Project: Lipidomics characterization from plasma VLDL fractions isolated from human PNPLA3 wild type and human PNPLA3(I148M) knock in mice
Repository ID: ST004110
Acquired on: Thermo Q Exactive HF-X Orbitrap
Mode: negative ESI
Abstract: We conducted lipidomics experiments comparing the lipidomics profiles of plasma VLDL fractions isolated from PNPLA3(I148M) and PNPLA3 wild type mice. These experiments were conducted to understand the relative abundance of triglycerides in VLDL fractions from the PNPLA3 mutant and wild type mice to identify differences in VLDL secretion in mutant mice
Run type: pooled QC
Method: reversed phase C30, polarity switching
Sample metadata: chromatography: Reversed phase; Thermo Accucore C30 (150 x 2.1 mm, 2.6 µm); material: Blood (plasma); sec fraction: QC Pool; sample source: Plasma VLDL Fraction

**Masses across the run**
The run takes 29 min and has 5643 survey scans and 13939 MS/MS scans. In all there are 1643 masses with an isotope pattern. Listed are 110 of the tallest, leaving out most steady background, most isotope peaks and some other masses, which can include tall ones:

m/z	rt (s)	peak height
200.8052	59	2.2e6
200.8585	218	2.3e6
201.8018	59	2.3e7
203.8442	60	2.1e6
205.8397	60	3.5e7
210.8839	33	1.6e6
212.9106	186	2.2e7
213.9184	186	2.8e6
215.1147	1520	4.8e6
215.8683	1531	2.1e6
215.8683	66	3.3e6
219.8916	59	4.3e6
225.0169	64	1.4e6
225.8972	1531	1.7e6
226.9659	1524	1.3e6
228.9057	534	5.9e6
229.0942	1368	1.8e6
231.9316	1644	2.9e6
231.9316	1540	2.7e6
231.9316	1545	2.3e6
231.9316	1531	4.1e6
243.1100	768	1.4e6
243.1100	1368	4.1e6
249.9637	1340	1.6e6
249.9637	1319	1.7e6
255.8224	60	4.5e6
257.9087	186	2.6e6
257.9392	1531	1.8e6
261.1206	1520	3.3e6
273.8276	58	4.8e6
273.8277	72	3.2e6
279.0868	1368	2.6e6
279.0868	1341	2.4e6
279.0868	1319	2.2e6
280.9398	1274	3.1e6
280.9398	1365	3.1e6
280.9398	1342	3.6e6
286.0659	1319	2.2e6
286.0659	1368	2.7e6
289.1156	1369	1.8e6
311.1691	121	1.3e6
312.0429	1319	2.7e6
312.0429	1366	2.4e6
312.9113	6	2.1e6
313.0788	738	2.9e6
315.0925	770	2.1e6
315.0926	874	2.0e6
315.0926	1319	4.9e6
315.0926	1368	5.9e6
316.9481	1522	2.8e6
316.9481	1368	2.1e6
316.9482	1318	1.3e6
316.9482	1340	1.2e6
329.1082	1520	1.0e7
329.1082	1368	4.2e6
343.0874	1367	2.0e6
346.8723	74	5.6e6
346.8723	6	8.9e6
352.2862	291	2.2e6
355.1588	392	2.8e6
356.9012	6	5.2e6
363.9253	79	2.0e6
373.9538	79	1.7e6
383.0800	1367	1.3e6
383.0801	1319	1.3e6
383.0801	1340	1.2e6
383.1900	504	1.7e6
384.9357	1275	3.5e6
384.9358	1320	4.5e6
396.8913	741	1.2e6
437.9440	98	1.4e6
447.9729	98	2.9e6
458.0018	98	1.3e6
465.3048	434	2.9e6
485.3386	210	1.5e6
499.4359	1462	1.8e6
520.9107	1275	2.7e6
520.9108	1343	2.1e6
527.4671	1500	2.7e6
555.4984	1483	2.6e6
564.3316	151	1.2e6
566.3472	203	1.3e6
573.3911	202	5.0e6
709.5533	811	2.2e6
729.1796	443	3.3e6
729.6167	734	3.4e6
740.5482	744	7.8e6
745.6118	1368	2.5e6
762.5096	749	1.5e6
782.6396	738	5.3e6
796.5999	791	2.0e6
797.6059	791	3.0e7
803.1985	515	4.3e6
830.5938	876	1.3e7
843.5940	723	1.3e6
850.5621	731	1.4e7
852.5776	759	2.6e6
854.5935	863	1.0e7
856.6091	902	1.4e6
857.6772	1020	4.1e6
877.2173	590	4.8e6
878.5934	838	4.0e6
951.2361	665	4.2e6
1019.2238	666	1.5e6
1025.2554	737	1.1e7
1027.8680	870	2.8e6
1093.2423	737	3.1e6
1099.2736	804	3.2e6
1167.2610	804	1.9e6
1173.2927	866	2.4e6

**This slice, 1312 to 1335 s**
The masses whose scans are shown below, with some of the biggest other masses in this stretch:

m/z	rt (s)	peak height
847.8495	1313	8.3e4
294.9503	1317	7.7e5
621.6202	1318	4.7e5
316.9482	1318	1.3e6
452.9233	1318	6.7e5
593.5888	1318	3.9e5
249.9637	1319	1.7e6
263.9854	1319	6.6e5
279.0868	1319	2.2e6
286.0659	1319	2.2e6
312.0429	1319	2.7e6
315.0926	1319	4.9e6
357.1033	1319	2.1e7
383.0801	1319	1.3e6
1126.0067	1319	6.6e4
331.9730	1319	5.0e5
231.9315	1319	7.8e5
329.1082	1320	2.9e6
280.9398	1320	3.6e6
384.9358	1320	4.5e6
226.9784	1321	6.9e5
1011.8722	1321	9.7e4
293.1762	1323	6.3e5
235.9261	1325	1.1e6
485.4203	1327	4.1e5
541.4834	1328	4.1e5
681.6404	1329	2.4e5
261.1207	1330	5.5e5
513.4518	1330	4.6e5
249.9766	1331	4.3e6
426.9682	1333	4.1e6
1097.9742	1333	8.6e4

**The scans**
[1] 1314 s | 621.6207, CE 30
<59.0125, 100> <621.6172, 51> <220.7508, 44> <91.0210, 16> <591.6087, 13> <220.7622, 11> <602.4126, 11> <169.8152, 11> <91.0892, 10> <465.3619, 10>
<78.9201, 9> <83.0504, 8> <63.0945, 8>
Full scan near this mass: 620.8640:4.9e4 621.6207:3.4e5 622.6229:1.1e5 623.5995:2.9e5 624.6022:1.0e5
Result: Precursor loses CH2O to 591.6087. No confident formula. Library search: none.

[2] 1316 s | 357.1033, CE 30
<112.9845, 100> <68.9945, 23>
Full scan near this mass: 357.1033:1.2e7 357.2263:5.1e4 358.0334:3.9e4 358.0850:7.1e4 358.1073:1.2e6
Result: Tentative composition C11H18N4NaO8-. Another ion of the same compound would help confirm this. Estimated probability 0.53.
Annotated peaks: 112.9845 C2H2NaO4-

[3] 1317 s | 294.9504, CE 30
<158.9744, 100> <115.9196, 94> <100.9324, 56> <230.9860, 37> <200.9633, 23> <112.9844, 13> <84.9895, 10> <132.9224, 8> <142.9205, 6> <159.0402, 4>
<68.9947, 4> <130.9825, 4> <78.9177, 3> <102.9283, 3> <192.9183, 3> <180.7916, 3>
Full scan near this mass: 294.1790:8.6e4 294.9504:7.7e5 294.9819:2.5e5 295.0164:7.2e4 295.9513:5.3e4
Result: Likely inorganic or metal-containing ion. Estimated probability 0.80.

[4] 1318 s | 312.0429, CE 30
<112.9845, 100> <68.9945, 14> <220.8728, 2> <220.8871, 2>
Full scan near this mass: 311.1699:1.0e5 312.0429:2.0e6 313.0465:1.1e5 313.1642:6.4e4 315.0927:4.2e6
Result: Likely inorganic or metal-containing ion. Estimated probability 0.65.

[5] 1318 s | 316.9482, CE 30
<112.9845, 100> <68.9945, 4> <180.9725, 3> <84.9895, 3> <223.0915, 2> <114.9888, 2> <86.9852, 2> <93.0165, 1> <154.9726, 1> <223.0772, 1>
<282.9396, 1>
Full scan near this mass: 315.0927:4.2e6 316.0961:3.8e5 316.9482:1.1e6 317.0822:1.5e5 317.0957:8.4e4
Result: Likely inorganic or metal-containing ion. Estimated probability 0.80.

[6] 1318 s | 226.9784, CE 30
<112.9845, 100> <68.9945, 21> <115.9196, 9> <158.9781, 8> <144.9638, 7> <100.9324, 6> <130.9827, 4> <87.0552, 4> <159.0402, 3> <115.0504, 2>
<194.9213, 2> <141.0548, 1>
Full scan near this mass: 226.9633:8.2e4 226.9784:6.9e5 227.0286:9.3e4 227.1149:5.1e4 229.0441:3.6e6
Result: Likely inorganic or metal-containing ion. Estimated probability 0.80.

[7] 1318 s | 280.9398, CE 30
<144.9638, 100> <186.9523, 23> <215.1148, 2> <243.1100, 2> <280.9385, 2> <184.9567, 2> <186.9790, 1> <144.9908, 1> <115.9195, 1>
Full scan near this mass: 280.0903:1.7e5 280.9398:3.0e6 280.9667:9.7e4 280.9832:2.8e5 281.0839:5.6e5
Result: Likely inorganic or metal-containing ion. Estimated probability 0.80.

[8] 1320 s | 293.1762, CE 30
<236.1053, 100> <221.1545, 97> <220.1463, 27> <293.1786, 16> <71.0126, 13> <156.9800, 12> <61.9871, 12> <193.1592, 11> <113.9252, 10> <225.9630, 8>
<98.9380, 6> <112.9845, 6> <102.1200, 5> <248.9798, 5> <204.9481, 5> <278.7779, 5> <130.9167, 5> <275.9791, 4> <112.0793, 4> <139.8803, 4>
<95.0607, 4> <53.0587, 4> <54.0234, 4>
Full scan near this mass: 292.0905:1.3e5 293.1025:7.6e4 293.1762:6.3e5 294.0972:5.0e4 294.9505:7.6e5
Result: Composition C17H25O4-; not identified further. Estimated probability 0.97. Likely class: Prenol lipids. A better scan would help confirm this.
Annotated peaks: 293.1786 C17H25O4- (precursor); 236.1053 C13H16O4-•; 221.1545 C14H21O2- (C3H4O2 lost); 220.1463 C14H20O2-•; 193.1592 C13H21O- (C4H4O3 lost)

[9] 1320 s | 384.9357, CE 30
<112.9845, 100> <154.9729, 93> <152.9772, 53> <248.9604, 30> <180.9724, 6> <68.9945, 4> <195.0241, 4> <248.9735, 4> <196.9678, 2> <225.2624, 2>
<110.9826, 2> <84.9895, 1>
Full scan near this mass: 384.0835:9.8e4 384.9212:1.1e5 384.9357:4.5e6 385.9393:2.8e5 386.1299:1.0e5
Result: Likely inorganic or metal-containing ion. Estimated probability 0.80.

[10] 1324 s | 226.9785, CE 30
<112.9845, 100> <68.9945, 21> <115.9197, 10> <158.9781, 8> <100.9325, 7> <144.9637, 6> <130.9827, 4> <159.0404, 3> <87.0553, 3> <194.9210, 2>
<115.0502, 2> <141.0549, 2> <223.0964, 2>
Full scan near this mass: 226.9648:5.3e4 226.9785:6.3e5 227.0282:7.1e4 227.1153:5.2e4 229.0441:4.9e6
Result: Likely inorganic or metal-containing ion. Estimated probability 0.80.

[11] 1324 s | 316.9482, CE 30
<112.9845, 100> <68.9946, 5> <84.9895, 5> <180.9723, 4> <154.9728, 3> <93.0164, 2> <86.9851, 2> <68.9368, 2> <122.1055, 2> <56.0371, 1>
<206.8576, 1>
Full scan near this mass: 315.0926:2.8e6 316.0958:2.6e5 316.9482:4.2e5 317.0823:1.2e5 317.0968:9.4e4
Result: Likely inorganic or metal-containing ion. Estimated probability 0.80.

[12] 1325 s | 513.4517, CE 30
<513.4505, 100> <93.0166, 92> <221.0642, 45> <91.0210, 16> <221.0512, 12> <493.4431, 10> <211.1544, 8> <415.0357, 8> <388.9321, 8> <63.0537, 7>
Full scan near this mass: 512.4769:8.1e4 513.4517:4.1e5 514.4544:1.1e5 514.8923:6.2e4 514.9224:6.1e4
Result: Tentative composition C31H61O5-. Another ion of the same compound would help confirm this. Some main peaks are unassigned, so the spectrum may be mixed.

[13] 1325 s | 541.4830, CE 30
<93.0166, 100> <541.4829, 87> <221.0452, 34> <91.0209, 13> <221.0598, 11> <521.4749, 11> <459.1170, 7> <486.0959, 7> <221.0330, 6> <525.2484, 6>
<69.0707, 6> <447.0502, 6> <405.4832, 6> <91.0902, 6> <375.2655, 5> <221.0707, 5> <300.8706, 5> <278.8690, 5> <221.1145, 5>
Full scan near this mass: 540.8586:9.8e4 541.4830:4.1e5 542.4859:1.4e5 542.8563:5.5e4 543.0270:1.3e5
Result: Tentative composition C33H65O5-. Another ion of the same compound would help confirm this.

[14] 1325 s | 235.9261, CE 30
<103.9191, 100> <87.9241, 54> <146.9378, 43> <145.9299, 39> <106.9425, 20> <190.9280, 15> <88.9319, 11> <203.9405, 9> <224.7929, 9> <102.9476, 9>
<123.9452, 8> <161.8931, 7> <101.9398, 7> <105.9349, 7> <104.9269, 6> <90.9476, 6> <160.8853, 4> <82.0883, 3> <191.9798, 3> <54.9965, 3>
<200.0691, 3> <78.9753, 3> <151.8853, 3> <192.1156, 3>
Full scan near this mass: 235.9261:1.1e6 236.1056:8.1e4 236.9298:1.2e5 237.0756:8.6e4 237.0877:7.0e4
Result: Likely inorganic or metal-containing ion. Estimated probability 0.80.

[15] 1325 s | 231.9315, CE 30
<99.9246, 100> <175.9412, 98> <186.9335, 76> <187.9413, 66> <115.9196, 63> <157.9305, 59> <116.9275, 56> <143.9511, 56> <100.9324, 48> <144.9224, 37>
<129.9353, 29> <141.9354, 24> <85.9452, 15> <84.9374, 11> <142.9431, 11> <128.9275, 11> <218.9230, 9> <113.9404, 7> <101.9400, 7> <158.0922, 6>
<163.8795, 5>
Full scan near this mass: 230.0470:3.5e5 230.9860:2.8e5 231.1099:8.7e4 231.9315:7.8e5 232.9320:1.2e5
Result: Likely inorganic or metal-containing ion. Estimated probability 0.80.

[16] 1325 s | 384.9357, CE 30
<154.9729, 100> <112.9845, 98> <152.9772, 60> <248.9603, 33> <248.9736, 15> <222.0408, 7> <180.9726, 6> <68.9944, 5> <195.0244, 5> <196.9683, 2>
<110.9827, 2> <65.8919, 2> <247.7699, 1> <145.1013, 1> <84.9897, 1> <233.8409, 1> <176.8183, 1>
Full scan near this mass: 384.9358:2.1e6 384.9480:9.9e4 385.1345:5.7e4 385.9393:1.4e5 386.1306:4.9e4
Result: Likely inorganic or metal-containing ion. Estimated probability 0.80.

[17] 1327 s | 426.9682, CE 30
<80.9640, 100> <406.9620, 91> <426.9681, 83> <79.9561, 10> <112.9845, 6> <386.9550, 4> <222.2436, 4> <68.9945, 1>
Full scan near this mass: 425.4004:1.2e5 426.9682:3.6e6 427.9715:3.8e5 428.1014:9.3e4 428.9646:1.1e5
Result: Likely inorganic or metal-containing ion. Estimated probability 0.80.

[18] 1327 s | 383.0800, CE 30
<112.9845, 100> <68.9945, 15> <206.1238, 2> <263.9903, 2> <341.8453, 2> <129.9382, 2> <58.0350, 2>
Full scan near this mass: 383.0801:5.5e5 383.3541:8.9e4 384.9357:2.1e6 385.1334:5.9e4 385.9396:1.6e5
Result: Likely inorganic or metal-containing ion. Estimated probability 0.65.

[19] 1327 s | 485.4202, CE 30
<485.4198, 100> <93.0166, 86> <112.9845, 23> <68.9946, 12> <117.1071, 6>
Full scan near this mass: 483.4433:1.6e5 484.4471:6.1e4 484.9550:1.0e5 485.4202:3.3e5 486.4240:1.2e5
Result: Composition C29H57O5-; not identified further. Another ion of the same compound would help confirm this. Some main peaks are unassigned, so the spectrum may be mixed.

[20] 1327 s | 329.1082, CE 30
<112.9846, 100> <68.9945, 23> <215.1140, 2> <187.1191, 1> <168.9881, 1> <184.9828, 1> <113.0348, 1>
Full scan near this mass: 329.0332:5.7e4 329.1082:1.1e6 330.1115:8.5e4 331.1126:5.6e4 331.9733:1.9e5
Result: C10H16F3N4O5-; most likely C8H16N4O3 as [M+CF3COO]-. No structure assigned. Estimated probability 0.83. Likely class: Carboxylic acids and derivatives. Another ion of the same compound would help confirm this.
Annotated peaks: 112.9846 C2F3O2-

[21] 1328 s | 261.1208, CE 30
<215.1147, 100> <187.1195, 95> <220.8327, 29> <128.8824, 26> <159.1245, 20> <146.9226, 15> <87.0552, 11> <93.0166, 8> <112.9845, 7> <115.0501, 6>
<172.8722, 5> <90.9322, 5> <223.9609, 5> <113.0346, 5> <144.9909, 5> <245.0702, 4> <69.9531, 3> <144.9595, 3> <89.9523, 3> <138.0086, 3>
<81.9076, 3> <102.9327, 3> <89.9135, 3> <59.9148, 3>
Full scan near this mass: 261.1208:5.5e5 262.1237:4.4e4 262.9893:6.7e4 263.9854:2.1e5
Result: Tentative composition C9H17N4O5-. Estimated probability 0.71.
Annotated peaks: 215.1147 C8H15N4O3- (CH2O2 lost); 187.1195 C7H15N4O2- (C2H2O3 lost); 159.1245 C6H15N4O- (C3H2O4 lost); 113.0346 C4H5N2O2- (C5H12N2O3 lost)

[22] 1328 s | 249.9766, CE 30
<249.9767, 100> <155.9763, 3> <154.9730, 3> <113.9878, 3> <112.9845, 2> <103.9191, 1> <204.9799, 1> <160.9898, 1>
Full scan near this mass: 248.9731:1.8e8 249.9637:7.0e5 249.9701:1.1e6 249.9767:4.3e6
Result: Likely inorganic or metal-containing ion. Estimated probability 0.80.

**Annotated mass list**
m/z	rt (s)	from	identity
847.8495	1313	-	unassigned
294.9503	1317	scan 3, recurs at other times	probably an inorganic or metal-containing ion (perhaps background, or a peak's tail)
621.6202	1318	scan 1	unassigned
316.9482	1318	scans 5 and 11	probably an inorganic or metal-containing ion
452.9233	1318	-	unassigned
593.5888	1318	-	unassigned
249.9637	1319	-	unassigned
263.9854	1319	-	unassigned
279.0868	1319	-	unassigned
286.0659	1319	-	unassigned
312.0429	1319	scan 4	probably an inorganic or metal-containing ion
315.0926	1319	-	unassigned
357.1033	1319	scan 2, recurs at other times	tentatively C11H18N4NaO8- (perhaps background, or a peak's tail)
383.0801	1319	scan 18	probably an inorganic or metal-containing ion
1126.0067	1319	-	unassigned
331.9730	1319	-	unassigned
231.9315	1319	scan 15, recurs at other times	probably an inorganic or metal-containing ion (perhaps background, or a peak's tail)
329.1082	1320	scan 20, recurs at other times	probably C8H16N4O3 [M+CF3COO]- (perhaps background, or a peak's tail)
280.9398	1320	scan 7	probably an inorganic or metal-containing ion
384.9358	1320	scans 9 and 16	probably an inorganic or metal-containing ion
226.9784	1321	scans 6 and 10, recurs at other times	probably an inorganic or metal-containing ion (perhaps background, or a peak's tail)
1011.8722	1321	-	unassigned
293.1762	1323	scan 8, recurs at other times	probably C17H25O4- (perhaps background, or a peak's tail)
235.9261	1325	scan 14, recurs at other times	probably an inorganic or metal-containing ion (perhaps background, or a peak's tail)
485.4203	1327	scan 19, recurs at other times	probably C29H57O5- (the spectrum may be mixed) (perhaps background, or a peak's tail)
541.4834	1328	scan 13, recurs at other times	tentatively C33H65O5- (perhaps background, or a peak's tail)
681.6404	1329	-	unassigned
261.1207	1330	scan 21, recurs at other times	tentatively C9H17N4O5- (perhaps background, or a peak's tail)
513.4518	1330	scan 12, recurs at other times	tentatively C31H61O5- (the spectrum may be mixed) (perhaps background, or a peak's tail)
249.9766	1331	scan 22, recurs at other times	probably an inorganic or metal-containing ion (perhaps background, or a peak's tail)
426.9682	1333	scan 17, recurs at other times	probably an inorganic or metal-containing ion (perhaps background, or a peak's tail)
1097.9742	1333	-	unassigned